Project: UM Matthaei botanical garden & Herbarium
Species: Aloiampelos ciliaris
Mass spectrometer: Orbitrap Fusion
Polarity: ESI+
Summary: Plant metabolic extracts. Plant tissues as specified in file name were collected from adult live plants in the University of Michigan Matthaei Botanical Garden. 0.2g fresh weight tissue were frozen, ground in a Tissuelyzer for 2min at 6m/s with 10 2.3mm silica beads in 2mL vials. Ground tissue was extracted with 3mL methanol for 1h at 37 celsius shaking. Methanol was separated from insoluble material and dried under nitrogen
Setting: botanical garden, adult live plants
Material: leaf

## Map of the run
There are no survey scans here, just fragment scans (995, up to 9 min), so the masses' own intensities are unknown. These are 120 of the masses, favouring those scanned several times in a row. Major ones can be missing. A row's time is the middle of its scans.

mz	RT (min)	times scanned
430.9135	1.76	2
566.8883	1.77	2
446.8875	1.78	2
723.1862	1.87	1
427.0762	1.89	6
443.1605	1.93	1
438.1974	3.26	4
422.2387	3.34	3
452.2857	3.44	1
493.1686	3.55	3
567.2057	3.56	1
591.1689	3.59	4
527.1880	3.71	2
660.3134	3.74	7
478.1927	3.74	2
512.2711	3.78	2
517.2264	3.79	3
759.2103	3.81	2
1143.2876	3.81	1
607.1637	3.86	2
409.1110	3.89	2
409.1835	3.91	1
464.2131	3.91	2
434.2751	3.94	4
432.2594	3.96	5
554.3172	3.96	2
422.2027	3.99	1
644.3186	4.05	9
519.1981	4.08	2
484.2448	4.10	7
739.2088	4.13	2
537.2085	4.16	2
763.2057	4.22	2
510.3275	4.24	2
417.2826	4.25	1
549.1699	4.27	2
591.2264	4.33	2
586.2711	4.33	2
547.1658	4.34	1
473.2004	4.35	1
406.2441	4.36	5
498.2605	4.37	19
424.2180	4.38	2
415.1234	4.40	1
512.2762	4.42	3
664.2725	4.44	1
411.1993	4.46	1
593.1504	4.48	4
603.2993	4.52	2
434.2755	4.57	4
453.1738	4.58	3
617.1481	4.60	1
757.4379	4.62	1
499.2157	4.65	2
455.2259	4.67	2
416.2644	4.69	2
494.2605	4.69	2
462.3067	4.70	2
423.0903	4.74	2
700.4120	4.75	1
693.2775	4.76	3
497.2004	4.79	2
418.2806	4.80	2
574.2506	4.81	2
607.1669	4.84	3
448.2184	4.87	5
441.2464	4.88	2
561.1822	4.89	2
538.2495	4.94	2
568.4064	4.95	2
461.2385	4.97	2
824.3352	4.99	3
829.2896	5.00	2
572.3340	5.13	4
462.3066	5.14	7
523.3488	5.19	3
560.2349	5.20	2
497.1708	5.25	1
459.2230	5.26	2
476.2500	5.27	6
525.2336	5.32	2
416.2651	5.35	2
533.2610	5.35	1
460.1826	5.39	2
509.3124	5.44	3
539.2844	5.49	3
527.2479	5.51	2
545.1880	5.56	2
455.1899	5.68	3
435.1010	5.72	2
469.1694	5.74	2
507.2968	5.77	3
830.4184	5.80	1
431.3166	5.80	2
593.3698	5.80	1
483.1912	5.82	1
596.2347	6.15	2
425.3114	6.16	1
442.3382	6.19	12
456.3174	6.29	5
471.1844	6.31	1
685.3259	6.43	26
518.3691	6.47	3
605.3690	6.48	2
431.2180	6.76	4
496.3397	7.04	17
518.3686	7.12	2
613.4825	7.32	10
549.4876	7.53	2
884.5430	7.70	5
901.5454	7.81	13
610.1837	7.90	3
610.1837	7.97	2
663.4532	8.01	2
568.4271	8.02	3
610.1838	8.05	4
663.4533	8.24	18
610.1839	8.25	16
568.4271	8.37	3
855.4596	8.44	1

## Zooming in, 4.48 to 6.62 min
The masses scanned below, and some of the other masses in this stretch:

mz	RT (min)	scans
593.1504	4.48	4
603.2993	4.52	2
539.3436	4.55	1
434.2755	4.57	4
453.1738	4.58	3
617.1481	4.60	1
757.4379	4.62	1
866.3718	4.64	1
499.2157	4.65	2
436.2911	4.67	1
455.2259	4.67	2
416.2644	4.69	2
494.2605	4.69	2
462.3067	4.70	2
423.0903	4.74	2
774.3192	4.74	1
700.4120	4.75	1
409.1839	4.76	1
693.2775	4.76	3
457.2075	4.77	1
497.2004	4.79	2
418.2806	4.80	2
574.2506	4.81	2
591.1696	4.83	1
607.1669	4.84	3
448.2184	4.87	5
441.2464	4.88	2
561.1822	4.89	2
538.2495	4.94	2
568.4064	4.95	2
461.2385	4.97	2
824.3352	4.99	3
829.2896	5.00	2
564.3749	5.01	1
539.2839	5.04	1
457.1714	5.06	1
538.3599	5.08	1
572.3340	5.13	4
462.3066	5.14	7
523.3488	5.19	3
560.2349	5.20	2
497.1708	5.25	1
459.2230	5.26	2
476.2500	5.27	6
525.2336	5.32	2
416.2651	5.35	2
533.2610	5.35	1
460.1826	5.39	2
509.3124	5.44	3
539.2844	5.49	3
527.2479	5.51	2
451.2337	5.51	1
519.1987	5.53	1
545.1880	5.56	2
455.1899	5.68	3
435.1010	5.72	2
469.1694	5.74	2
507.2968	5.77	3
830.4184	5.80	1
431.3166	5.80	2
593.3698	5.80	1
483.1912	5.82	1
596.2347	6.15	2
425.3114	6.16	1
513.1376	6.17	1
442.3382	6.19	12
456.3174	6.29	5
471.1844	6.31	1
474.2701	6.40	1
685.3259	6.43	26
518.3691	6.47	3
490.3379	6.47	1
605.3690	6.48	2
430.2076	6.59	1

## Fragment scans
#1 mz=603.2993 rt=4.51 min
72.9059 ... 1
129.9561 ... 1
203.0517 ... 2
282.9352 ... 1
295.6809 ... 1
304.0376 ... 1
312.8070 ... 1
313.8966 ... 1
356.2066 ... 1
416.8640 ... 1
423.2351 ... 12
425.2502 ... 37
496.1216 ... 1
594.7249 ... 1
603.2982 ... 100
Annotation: Ion C27H48NaO13+, likely [M+Na]+ of C27H48O13; structure open. This scan alone may not settle the call.
Assigned peaks:
- 423.2351 C21H36NaO7+
- 425.2502 C21H38NaO7+
- 603.2982 precursor

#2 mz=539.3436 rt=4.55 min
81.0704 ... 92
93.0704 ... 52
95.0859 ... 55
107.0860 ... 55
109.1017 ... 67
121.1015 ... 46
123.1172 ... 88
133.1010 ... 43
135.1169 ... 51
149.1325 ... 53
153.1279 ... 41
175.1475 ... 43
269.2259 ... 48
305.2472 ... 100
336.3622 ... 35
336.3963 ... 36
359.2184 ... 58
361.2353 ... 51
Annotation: Fragments with one fitting formula: 153.1279 C10H17O+, 149.1325 C11H17+, 135.1169 C10H15+, 133.1010 C10H13+, 123.1172 C9H15+, 121.1015 C9H13+, 109.1017 C8H13+, 107.0860 C8H11+, 95.0859 C7H11+, 93.0704 C7H9+, 81.0704 C6H9+. Candidate ion formulas, none certain: C27H47N4O7+, score 0.08. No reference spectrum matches.

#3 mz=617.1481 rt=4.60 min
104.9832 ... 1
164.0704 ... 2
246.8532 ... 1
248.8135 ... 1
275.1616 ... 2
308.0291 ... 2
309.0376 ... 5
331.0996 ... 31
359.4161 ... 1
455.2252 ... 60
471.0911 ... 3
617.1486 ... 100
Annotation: Ion formula C27H30NaO15+; adduct and structure open.

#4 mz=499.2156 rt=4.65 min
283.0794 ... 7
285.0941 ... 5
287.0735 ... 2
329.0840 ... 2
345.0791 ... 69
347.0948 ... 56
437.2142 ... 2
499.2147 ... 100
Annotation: Ion C22H36NaO11+, likely [M+Na]+ of C22H36O11; structure open.
Assigned peaks:
- 283.0794 C11H16NaO7+
- 285.0941 C11H18NaO7+
- 345.0791 C12H18NaO10+
- 347.0948 C12H20NaO10+
- 499.2147 precursor
Chance of each structure for C22H36O11 [M+Na]+:
- C=CC(C)(CCC=C(C)CO)OC1OC(COC(=O)CC(C)(O)CC(=O)O)C(O)C(O)C1O (in silico): 14%
- other: 86%

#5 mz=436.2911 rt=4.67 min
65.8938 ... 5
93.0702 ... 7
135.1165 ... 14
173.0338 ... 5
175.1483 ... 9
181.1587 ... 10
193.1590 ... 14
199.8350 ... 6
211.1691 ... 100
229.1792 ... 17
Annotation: Candidate ion formulas, none certain: C21H42NO8+, score 0.86. If right, neutral C21H38O8, [M+NH4]+. Under C21H42NO8+: fragment formulas: 229.1792 C13H25O3+, 211.1691 C13H23O2+, 193.1590 C13H21O+, 181.1587 C12H21O+, 175.1483 C13H19+, 135.1165 C10H15+, 93.0702 C7H9+. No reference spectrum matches.

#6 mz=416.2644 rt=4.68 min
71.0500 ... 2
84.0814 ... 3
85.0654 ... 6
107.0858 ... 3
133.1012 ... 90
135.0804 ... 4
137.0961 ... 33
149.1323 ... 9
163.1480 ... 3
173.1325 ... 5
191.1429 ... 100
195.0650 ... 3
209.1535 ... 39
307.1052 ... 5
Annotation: Ion C21H38NO7+, likely [M+NH4]+ of C21H34O7; structure open.
Assigned peaks:
- 85.0654 C5H9O+
- 133.1012 C10H13+
- 137.0961 C9H13O+
- 149.1323 C11H17+
- 173.1325 C13H17+
- 191.1429 C13H19O+
- 209.1535 C13H21O2+

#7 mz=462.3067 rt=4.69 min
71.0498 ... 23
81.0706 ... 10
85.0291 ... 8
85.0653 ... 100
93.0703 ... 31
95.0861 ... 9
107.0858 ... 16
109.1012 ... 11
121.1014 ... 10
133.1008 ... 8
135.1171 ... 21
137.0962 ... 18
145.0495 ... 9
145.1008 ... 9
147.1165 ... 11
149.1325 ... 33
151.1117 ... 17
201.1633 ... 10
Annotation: Ion C23H44NO8+, likely [M+NH4]+ of C23H40O8; structure open.
Assigned peaks:
- 71.0498 C4H7O+
- 81.0706 C6H9+
- 85.0291 C4H5O2+
- 85.0653 C5H9O+
- 93.0703 C7H9+
- 95.0861 C7H11+
- 107.0858 C8H11+
- 109.1012 C8H13+
- 121.1014 C9H13+
- 133.1008 C10H13+
- 135.1171 C10H15+
- 137.0962 C9H13O+
- 145.0495 C6H9O4+
- 145.1008 C11H13+
- 147.1165 C11H15+
- 149.1325 C11H17+
- 151.1117 C10H15O+
- 201.1633 C15H21+

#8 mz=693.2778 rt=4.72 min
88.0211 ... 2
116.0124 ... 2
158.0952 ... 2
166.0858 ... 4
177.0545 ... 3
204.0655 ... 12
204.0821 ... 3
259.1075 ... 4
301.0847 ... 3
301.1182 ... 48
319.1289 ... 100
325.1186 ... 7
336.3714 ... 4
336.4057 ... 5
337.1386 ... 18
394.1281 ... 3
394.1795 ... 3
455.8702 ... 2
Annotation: Ion formula probably C35H41N4O11+. Class: Tetrapyrroles and derivatives.
Assigned peaks:
- 204.0655 C11H10NO3+
- 301.1182 C16H17N2O4+
- 319.1289 C16H19N2O5+
- 325.1186 C18H17N2O4+
- 337.1386 C16H21N2O6+

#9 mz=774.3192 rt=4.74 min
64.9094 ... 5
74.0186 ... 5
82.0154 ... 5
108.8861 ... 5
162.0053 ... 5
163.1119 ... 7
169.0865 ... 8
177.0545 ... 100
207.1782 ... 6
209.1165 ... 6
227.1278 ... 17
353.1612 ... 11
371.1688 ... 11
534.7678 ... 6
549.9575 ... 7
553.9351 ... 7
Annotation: Fragments with one fitting formula: 169.0865 C9H13O3+, 163.1119 C11H15O+. No formula scored well. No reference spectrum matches.

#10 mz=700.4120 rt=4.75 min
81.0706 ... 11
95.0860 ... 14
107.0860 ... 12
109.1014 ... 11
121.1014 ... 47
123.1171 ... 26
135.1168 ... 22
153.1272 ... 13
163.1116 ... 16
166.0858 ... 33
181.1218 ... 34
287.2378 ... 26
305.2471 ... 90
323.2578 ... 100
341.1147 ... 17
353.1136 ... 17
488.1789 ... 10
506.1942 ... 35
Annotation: Ion formula C32H62NO15+; adduct and structure open.
Assigned peaks:
- 81.0706 C6H9+
- 95.0860 C7H11+
- 107.0860 C8H11+
- 109.1014 C8H13+
- 121.1014 C9H13+
- 123.1171 C9H15+
- 135.1168 C10H15+
- 153.1272 C10H17O+
- 163.1116 C11H15O+
- 166.0858 C9H12NO2+
- 181.1218 C11H17O2+
- 287.2378 C20H31O+
- 305.2471 C20H33O2+
- 323.2578 C20H35O3+

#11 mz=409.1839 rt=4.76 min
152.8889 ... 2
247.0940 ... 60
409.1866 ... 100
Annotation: Candidate ion formulas, none certain: C19H30NaO8+, score 0.19. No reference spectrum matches.

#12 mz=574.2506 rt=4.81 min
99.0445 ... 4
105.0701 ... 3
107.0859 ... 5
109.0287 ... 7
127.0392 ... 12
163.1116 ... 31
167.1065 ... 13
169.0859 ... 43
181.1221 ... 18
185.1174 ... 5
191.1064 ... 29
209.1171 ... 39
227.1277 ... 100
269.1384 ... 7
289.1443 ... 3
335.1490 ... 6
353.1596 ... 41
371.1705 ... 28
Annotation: Ion formula probably C26H40NO13+. This scan alone may not settle the call.
Assigned peaks:
- 107.0859 C8H11+
- 109.0287 C6H5O2+
- 127.0392 C6H7O3+
- 163.1116 C11H15O+
- 167.1065 C10H15O2+
- 169.0859 C9H13O3+
- 181.1221 C11H17O2+
- 185.1174 C10H17O3+
- 191.1064 C12H15O2+
- 209.1171 C12H17O3+
- 227.1277 C12H19O4+
- 269.1384 C14H21O5+
- 335.1490 C18H23O6+
- 353.1596 C18H25O7+
- 371.1705 C18H27O8+

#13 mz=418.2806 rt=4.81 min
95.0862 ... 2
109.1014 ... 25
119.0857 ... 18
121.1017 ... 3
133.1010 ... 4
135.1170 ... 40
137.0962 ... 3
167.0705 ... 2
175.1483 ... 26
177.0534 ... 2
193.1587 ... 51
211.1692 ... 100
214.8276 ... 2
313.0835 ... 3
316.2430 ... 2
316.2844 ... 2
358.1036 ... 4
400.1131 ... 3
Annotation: Ion C21H40NO7+, likely [M+NH4]+ of C21H36O7; structure open.
Assigned peaks:
- 109.1014 C8H13+
- 119.0857 C9H11+
- 135.1170 C10H15+
- 175.1483 C13H19+
- 193.1587 C13H21O+
- 211.1692 C13H23O2+

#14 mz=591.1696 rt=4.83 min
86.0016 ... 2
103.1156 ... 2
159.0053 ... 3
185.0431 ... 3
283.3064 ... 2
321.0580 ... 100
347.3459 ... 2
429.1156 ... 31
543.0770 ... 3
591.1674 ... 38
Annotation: Tentatively O=C(OCc1ccccc1)c1c(OC2OC(CO)C(O)C(O)C2O)cccc1OC1OC(CO)C(O)C(O)C1O or a related isomer (C26H32O14, [M+Na]+).
Assigned peaks:
- 321.0580 C13H14NaO8+
- 429.1156 C20H22NaO9+
- 591.1674 precursor
Chance of each structure for C26H32O14 [M+Na]+:
- O=C(OCc1ccccc1)c1c(OC2OC(CO)C(O)C(O)C2O)cccc1OC1OC(CO)C(O)C(O)C1O: 21%
- O=C(OCc1ccccc1)c1cccc(OC2OC(CO)C(O)C(O)C2O)c1OC1OC(CO)C(O)C(O)C1O: 3%
- other: 76%

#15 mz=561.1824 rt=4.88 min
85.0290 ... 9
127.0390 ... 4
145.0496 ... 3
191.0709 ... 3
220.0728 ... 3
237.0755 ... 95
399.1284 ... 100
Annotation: Ion formula C24H33O15+; adduct and structure open.
Assigned peaks:
- 85.0290 C4H5O2+
- 237.0755 C12H13O5+
- 399.1284 C18H23O10+

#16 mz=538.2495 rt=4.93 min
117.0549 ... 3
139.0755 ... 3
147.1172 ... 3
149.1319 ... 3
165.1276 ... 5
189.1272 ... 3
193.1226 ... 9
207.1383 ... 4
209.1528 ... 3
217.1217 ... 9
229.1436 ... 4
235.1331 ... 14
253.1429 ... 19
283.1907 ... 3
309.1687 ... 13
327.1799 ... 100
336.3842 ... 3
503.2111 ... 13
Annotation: Ion formula probably C23H40NO13+. Another ion of the same compound would help confirm this.
Assigned peaks:
- 165.1276 C11H17O+
- 193.1226 C12H17O2+
- 207.1383 C13H19O2+
- 217.1217 C14H17O2+
- 229.1436 C12H21O4+
- 235.1331 C14H19O3+
- 253.1429 C14H21O4+
- 309.1687 C17H25O5+
- 327.1799 C17H27O6+
- 503.2111 C23H35O12+ (loss of H2O + NH3)

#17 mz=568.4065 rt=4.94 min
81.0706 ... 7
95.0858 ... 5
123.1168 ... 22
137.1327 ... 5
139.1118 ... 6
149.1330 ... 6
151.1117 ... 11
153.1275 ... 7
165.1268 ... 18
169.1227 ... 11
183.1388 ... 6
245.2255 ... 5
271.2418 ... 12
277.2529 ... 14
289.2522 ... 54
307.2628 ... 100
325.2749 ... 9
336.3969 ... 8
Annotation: Fragments with one fitting formula: 169.1227 C10H17O2+, 153.1275 C10H17O+, 151.1117 C10H15O+, 149.1330 C11H17+, 139.1118 C9H15O+, 137.1327 C10H17+, 123.1168 C9H15+, 95.0858 C7H11+, 81.0706 C6H9+. No formula scored well. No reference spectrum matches.

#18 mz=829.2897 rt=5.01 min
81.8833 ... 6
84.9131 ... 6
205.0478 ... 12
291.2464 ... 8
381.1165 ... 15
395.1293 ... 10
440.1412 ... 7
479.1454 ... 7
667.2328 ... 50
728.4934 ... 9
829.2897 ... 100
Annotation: Ion formula probably C39H50NaO18+. This scan alone may not settle the call.

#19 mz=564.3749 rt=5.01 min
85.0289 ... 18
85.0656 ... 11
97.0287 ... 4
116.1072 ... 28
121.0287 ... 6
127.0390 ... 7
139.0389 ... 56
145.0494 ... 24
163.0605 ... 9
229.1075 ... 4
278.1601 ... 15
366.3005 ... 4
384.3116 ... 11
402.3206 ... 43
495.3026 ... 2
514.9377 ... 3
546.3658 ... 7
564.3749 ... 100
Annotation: Ion C28H54NO10+, likely [M+H]+ of C28H53NO10; structure open.
Assigned peaks:
- 85.0289 C4H5O2+
- 85.0656 C5H9O+
- 97.0287 C5H5O2+
- 116.1072 C6H14NO+
- 121.0287 C7H5O2+
- 127.0390 C6H7O3+
- 139.0389 C7H7O3+
- 145.0494 C6H9O4+
- 163.0605 C6H11O5+
- 229.1075 C11H17O5+
- 278.1601 C12H24NO6+
- 366.3005 C22H40NO3+
- 384.3116 C22H42NO4+
- 402.3206 C22H44NO5+
- 546.3658 C28H52NO9+ (loss of H2O)
- 564.3749 precursor

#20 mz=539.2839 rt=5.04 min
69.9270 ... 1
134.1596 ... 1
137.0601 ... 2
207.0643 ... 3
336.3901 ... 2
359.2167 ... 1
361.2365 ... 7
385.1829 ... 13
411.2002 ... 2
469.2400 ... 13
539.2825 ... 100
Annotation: Ion formula probably C26H44NaO10+.
Assigned peaks:
- 137.0601 C8H9O2+
- 385.1829 C17H30NaO8+
- 469.2400 C22H38NaO9+ (loss of C4H6O)
- 539.2825 precursor

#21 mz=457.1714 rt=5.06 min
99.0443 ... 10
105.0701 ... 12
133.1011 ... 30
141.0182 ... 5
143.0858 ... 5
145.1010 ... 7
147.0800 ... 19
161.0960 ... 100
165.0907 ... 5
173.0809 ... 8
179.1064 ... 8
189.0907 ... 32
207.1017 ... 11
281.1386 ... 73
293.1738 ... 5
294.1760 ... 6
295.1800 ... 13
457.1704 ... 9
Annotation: Ion formula C21H29O11+; adduct and structure open.
Assigned peaks:
- 99.0443 C5H7O2+
- 105.0701 C8H9+
- 133.1011 C10H13+
- 141.0182 C6H5O4+
- 143.0858 C11H11+
- 145.1010 C11H13+
- 147.0800 C10H11O+
- 161.0960 C11H13O+
- 165.0907 C10H13O2+
- 173.0809 C8H13O4+
- 179.1064 C11H15O2+
- 189.0907 C12H13O2+
- 207.1017 C12H15O3+
- 281.1386 C15H21O5+
- 293.1738 C17H25O4+
- 457.1704 precursor

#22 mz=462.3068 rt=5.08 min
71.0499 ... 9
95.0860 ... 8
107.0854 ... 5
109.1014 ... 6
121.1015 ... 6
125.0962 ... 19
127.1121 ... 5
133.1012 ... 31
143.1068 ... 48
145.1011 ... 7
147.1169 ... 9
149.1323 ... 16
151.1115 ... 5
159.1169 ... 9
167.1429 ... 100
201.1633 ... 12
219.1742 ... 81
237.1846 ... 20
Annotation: Ion C23H44NO8+, likely [M+NH4]+ of C23H40O8; structure open.
Assigned peaks:
- 71.0499 C4H7O+
- 95.0860 C7H11+
- 107.0854 C8H11+
- 109.1014 C8H13+
- 121.1015 C9H13+
- 125.0962 C8H13O+
- 127.1121 C8H15O+
- 133.1012 C10H13+
- 143.1068 C8H15O2+
- 145.1011 C11H13+
- 147.1169 C11H15+
- 149.1323 C11H17+
- 151.1115 C10H15O+
- 159.1169 C12H15+
- 167.1429 C11H19O+
- 201.1633 C15H21+
- 219.1742 C15H23O+
- 237.1846 C15H25O2+

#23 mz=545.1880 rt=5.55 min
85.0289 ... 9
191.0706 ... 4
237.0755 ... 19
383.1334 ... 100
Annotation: Ion C24H33O14+, likely [M+H]+ of C24H32O14; structure open.
Assigned peaks:
- 85.0289 C4H5O2+
- 191.0706 C11H11O3+
- 237.0755 C12H13O5+
- 383.1334 C18H23O9+

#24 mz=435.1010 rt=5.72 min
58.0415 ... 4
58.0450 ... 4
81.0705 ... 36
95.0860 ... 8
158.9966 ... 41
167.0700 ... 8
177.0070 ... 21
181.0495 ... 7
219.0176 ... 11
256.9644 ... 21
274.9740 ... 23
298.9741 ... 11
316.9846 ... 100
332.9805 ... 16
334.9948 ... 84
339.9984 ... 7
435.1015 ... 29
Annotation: Fragments with one fitting formula: 95.0860 C7H11+, 81.0705 C6H9+. No formula scored well. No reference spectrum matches.

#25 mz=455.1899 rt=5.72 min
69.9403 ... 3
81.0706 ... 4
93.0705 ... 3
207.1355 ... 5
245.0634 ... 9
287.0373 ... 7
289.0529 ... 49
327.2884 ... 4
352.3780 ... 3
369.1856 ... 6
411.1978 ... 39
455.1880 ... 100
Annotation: Ion C20H32NaO10+, likely [M+Na]+ of C20H32O10; structure open.
Assigned peaks:
- 81.0706 C6H9+
- 93.0705 C7H9+
- 207.1355 C11H20NaO2+
- 245.0634 C8H14NaO7+
- 287.0373 C9H12NaO9+
- 289.0529 C9H14NaO9+
- 411.1978 C19H32NaO8+ (loss of CO2)
- 455.1880 precursor

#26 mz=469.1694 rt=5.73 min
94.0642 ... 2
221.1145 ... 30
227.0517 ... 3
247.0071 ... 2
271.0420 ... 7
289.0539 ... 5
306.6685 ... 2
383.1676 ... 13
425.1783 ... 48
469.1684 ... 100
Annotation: Ion C20H30NaO11+, likely [M+Na]+ of C20H30O11; structure open.
Assigned peaks:
- 221.1145 C11H18NaO3+
- 247.0071 C6H8NaO9+
- 271.0420 C9H12NaO8+
- 289.0539 C9H14NaO9+
- 383.1676 C17H28NaO8+ (loss of C3H2O3)
- 425.1783 C19H30NaO9+ (loss of CO2)
- 469.1684 precursor

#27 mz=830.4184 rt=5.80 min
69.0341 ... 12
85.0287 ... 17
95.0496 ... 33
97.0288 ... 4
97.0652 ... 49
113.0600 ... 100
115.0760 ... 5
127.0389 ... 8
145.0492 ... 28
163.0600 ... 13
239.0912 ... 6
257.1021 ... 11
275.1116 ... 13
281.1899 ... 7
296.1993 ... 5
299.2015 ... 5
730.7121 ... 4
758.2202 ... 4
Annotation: Ion C40H64NO17+, likely [M+NH4]+ of C40H60O17; structure open.
Assigned peaks:
- 69.0341 C4H5O+
- 85.0287 C4H5O2+
- 95.0496 C6H7O+
- 97.0288 C5H5O2+
- 97.0652 C6H9O+
- 113.0600 C6H9O2+
- 115.0760 C6H11O2+
- 127.0389 C6H7O3+
- 145.0492 C6H9O4+
- 163.0600 C6H11O5+
- 239.0912 C12H15O5+
- 257.1021 C12H17O6+
- 281.1899 C20H25O+
- 299.2015 C20H27O2+

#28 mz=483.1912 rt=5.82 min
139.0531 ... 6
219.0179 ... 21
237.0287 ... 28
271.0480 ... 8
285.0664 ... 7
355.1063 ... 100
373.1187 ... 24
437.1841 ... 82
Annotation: Candidate ion formulas, none certain: C21H31N4O7S+, score 0.24. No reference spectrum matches.

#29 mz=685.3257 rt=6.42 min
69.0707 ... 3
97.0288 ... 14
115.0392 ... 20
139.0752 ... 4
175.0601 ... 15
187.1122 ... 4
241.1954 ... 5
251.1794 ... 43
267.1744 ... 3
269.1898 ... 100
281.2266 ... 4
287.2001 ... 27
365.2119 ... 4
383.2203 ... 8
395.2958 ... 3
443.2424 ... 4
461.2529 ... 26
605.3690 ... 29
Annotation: Ion C34H53O12S+, likely [M+H]+ of C34H52O12S; structure open. Class: Steroids and steroid derivatives.
Assigned peaks:
- 97.0288 C5H5O2+
- 115.0392 C5H7O3+
- 139.0752 C8H11O2+
- 175.0601 C7H11O5+
- 241.1954 C18H25+
- 251.1794 C19H23+
- 269.1898 C19H25O+
- 287.2001 C19H27O2+
- 443.2424 C26H35O6+
- 461.2529 C26H37O7+
- 605.3690 C34H53O9+ (loss of SO3)

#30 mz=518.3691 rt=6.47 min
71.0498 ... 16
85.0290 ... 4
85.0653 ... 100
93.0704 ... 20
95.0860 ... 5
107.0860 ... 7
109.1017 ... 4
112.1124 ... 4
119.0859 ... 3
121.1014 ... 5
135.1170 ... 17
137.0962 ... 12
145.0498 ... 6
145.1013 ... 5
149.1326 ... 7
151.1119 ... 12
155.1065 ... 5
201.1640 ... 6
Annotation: Candidate ion formulas, none certain: C27H52NO8+, score 0.80. Under C27H52NO8+: fragment formulas: 201.1640 C15H21+, 155.1065 C9H15O2+, 151.1119 C10H15O+, 149.1326 C11H17+, 145.1013 C11H13+, 145.0498 C6H9O4+, 137.0962 C9H13O+, 135.1170 C10H15+, 121.1014 C9H13+, 109.1017 C8H13+, 107.0860 C8H11+, 95.0860 C7H11+, 93.0704 C7H9+, 85.0653 C5H9O+, 71.0498 C4H7O+. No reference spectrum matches.

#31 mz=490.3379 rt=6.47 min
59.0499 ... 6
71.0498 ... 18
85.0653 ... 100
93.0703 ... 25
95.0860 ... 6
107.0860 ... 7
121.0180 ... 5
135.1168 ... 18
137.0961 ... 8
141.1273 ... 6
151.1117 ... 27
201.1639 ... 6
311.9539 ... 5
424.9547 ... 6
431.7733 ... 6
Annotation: Candidate ion formulas, none certain: C25H48NO8+, score 0.78. Under C25H48NO8+: assigned ions: 201.1639 C15H21+, 151.1117 C10H15O+, 141.1273 C9H17O+, 137.0961 C9H13O+, 135.1168 C10H15+, 107.0860 C8H11+, 95.0860 C7H11+, 93.0703 C7H9+, 85.0653 C5H9O+, 71.0498 C4H7O+, 59.0499 C3H7O+. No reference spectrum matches.

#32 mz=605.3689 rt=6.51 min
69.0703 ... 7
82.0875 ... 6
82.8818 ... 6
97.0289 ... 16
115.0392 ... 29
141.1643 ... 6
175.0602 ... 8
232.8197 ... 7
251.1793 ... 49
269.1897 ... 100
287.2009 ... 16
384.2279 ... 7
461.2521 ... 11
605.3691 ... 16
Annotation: Ion C34H53O9+, likely [M+H]+ of C34H52O9; structure open. Class: Steroids and steroid derivatives.
Assigned peaks:
- 69.0703 C5H9+
- 97.0289 C5H5O2+
- 115.0392 C5H7O3+
- 141.1643 C10H21+
- 175.0602 C7H11O5+
- 251.1793 C19H23+
- 269.1897 C19H25O+
- 287.2009 C19H27O2+
- 461.2521 C26H37O7+
- 605.3691 precursor

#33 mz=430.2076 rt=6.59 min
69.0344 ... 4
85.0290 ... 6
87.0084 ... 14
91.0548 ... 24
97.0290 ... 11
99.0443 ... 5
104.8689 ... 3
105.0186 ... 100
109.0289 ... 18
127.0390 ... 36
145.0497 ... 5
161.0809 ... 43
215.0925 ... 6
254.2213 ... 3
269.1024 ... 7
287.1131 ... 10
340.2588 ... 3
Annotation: Ion C20H32NO9+, likely [M+NH4]+ of C20H28O9; structure open.
Assigned peaks:
- 85.0290 C4H5O2+
- 87.0084 C3H3O3+
- 91.0548 C7H7+
- 97.0290 C5H5O2+
- 99.0443 C5H7O2+
- 105.0186 C3H5O4+
- 109.0289 C6H5O2+
- 127.0390 C6H7O3+
- 145.0497 C6H9O4+
- 161.0809 C7H13O4+
- 215.0925 C10H15O5+
- 269.1024 C13H17O6+
- 287.1131 C13H19O7+

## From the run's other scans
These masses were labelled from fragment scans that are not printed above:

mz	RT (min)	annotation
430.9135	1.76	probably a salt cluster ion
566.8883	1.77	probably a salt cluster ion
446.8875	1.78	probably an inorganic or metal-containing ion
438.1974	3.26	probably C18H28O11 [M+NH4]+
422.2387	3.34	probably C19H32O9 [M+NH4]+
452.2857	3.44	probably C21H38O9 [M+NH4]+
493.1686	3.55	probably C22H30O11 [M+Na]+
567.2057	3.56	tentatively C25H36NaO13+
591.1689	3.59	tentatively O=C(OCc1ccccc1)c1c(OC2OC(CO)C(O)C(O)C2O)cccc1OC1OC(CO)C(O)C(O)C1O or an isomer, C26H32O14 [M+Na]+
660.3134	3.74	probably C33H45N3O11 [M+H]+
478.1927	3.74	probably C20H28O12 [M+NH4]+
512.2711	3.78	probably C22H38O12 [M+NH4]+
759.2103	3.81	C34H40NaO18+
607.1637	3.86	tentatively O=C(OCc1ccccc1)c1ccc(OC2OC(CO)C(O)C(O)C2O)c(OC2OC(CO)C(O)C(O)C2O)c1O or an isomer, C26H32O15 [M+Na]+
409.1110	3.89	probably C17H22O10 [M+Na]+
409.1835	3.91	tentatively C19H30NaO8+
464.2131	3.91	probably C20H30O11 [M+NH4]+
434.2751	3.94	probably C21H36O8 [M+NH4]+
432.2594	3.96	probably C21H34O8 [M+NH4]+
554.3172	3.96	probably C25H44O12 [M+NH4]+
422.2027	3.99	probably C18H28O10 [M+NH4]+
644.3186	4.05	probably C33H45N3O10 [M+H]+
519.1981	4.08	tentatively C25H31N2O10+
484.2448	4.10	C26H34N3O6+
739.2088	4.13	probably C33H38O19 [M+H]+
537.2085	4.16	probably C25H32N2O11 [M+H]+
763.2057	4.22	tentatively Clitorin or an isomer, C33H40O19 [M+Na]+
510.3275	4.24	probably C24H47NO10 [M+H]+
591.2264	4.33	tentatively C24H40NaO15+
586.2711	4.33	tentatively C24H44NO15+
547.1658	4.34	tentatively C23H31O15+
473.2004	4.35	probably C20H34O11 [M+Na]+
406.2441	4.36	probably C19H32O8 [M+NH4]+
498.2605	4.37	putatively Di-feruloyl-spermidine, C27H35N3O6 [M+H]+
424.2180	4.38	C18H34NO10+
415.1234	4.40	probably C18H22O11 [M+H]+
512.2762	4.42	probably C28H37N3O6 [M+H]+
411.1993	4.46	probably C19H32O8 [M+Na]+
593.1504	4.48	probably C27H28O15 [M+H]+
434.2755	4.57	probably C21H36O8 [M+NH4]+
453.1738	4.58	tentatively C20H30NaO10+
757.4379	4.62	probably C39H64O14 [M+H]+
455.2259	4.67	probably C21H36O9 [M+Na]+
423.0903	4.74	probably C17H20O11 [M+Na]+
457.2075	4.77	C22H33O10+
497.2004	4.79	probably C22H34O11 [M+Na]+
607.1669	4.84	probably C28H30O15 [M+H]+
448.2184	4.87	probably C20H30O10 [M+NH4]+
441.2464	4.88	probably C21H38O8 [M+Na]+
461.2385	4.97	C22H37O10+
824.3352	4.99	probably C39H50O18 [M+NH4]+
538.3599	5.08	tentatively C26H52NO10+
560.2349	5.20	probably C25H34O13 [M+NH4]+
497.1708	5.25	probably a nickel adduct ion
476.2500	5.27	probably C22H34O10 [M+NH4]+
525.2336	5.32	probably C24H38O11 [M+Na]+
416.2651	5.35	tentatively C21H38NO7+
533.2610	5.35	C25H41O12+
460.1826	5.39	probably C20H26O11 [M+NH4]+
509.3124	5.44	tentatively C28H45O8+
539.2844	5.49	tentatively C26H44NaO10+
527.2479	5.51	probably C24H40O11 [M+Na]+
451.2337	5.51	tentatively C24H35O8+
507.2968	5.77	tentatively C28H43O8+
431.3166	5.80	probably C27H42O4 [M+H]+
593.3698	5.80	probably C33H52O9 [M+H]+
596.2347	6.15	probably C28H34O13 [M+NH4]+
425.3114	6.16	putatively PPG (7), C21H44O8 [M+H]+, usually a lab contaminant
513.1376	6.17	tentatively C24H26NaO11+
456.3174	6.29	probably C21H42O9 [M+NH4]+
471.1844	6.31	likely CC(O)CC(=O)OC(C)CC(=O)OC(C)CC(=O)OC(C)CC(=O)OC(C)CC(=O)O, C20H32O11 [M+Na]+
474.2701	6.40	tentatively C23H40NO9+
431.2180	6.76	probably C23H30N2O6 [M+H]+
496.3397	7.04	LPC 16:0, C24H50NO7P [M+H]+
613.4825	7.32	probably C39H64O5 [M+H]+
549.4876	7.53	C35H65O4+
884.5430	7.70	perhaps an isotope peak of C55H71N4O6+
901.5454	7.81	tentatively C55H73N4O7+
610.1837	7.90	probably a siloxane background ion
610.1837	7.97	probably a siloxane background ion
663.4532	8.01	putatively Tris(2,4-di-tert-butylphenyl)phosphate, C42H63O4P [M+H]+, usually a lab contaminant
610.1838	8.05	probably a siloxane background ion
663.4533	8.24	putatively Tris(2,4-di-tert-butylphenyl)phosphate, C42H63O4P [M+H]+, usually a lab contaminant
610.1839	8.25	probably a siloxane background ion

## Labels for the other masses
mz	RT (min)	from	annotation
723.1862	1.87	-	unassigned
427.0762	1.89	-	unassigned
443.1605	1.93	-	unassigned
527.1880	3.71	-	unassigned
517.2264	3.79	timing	probably [M+Na]+ of the molecule that gives 512.2711 (C22H38O12)
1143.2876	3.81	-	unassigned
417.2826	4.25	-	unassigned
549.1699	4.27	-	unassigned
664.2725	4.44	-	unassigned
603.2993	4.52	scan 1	probably C27H48O13 [M+Na]+
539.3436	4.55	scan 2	unassigned
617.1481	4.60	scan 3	probably C27H30NaO15+
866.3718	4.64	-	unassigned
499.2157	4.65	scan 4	probably C22H36O11 [M+Na]+
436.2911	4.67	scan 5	unassigned
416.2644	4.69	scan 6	probably C21H34O7 [M+NH4]+
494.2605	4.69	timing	probably [M+NH4]+ of the molecule that gives 499.2157 (C22H36O11)
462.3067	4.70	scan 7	probably C23H40O8 [M+NH4]+
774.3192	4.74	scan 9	unassigned
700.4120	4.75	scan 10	C32H62NO15+
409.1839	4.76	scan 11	unassigned
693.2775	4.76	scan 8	tentatively C35H41N4O11+
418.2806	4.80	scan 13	probably C21H36O7 [M+NH4]+
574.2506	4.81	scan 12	tentatively C26H40NO13+
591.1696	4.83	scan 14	tentatively O=C(OCc1ccccc1)c1c(OC2OC(CO)C(O)C(O)C2O)cccc1OC1OC(CO)C(O)C(O)C1O or an isomer, C26H32O14 [M+Na]+
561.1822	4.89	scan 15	C24H33O15+
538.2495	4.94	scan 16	tentatively C23H40NO13+
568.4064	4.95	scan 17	unassigned
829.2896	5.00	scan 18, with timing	probably [M+Na]+ of the molecule that gives 824.3352 (C39H50O18)
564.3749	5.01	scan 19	probably C28H53NO10 [M+H]+
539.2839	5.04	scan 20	tentatively C26H44NaO10+
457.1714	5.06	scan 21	C21H29O11+
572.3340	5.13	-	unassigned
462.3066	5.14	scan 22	probably C23H40O8 [M+NH4]+
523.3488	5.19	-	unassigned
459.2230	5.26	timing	probably [M+H]+ of the molecule that gives 476.2500 (C22H34O10)
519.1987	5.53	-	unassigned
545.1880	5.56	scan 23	probably C24H32O14 [M+H]+
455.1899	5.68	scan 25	probably C20H32O10 [M+Na]+
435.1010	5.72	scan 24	unassigned
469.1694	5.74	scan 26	probably C20H30O11 [M+Na]+
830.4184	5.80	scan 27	probably C40H60O17 [M+NH4]+
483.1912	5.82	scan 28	unassigned
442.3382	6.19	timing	probably [M+NH4]+ of the molecule that gives 425.3114 (putatively PPG (7)), usually a lab contaminant
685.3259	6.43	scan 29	probably C34H52O12S [M+H]+
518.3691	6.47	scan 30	unassigned
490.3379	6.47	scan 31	unassigned
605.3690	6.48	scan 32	probably C34H52O9 [M+H]+
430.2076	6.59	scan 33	probably C20H28O9 [M+NH4]+
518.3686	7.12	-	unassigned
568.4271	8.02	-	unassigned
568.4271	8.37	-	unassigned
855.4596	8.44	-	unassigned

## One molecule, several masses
- At 3.78 min, 2 masses probably come from one molecule, C22H38O12: 512.2711 [M+NH4]+ and 517.2264 [M+Na]+.
- At 4.65 min, 2 masses probably come from one molecule, C22H36O11: 499.2157 [M+Na]+ and 494.2605 [M+NH4]+.
- At 4.99 min, 2 masses probably come from one molecule, C39H50O18: 824.3352 [M+NH4]+ and 829.2896 [M+Na]+.
- At 5.27 min, 2 masses probably come from one molecule, C22H34O10: 476.2500 [M+NH4]+ and 459.2230 [M+H]+.
- At 6.16 min, 2 masses probably come from one molecule, putatively PPG (7) (C21H44O8), usually a lab contaminant: 425.3114 [M+H]+ and 442.3382 [M+NH4]+.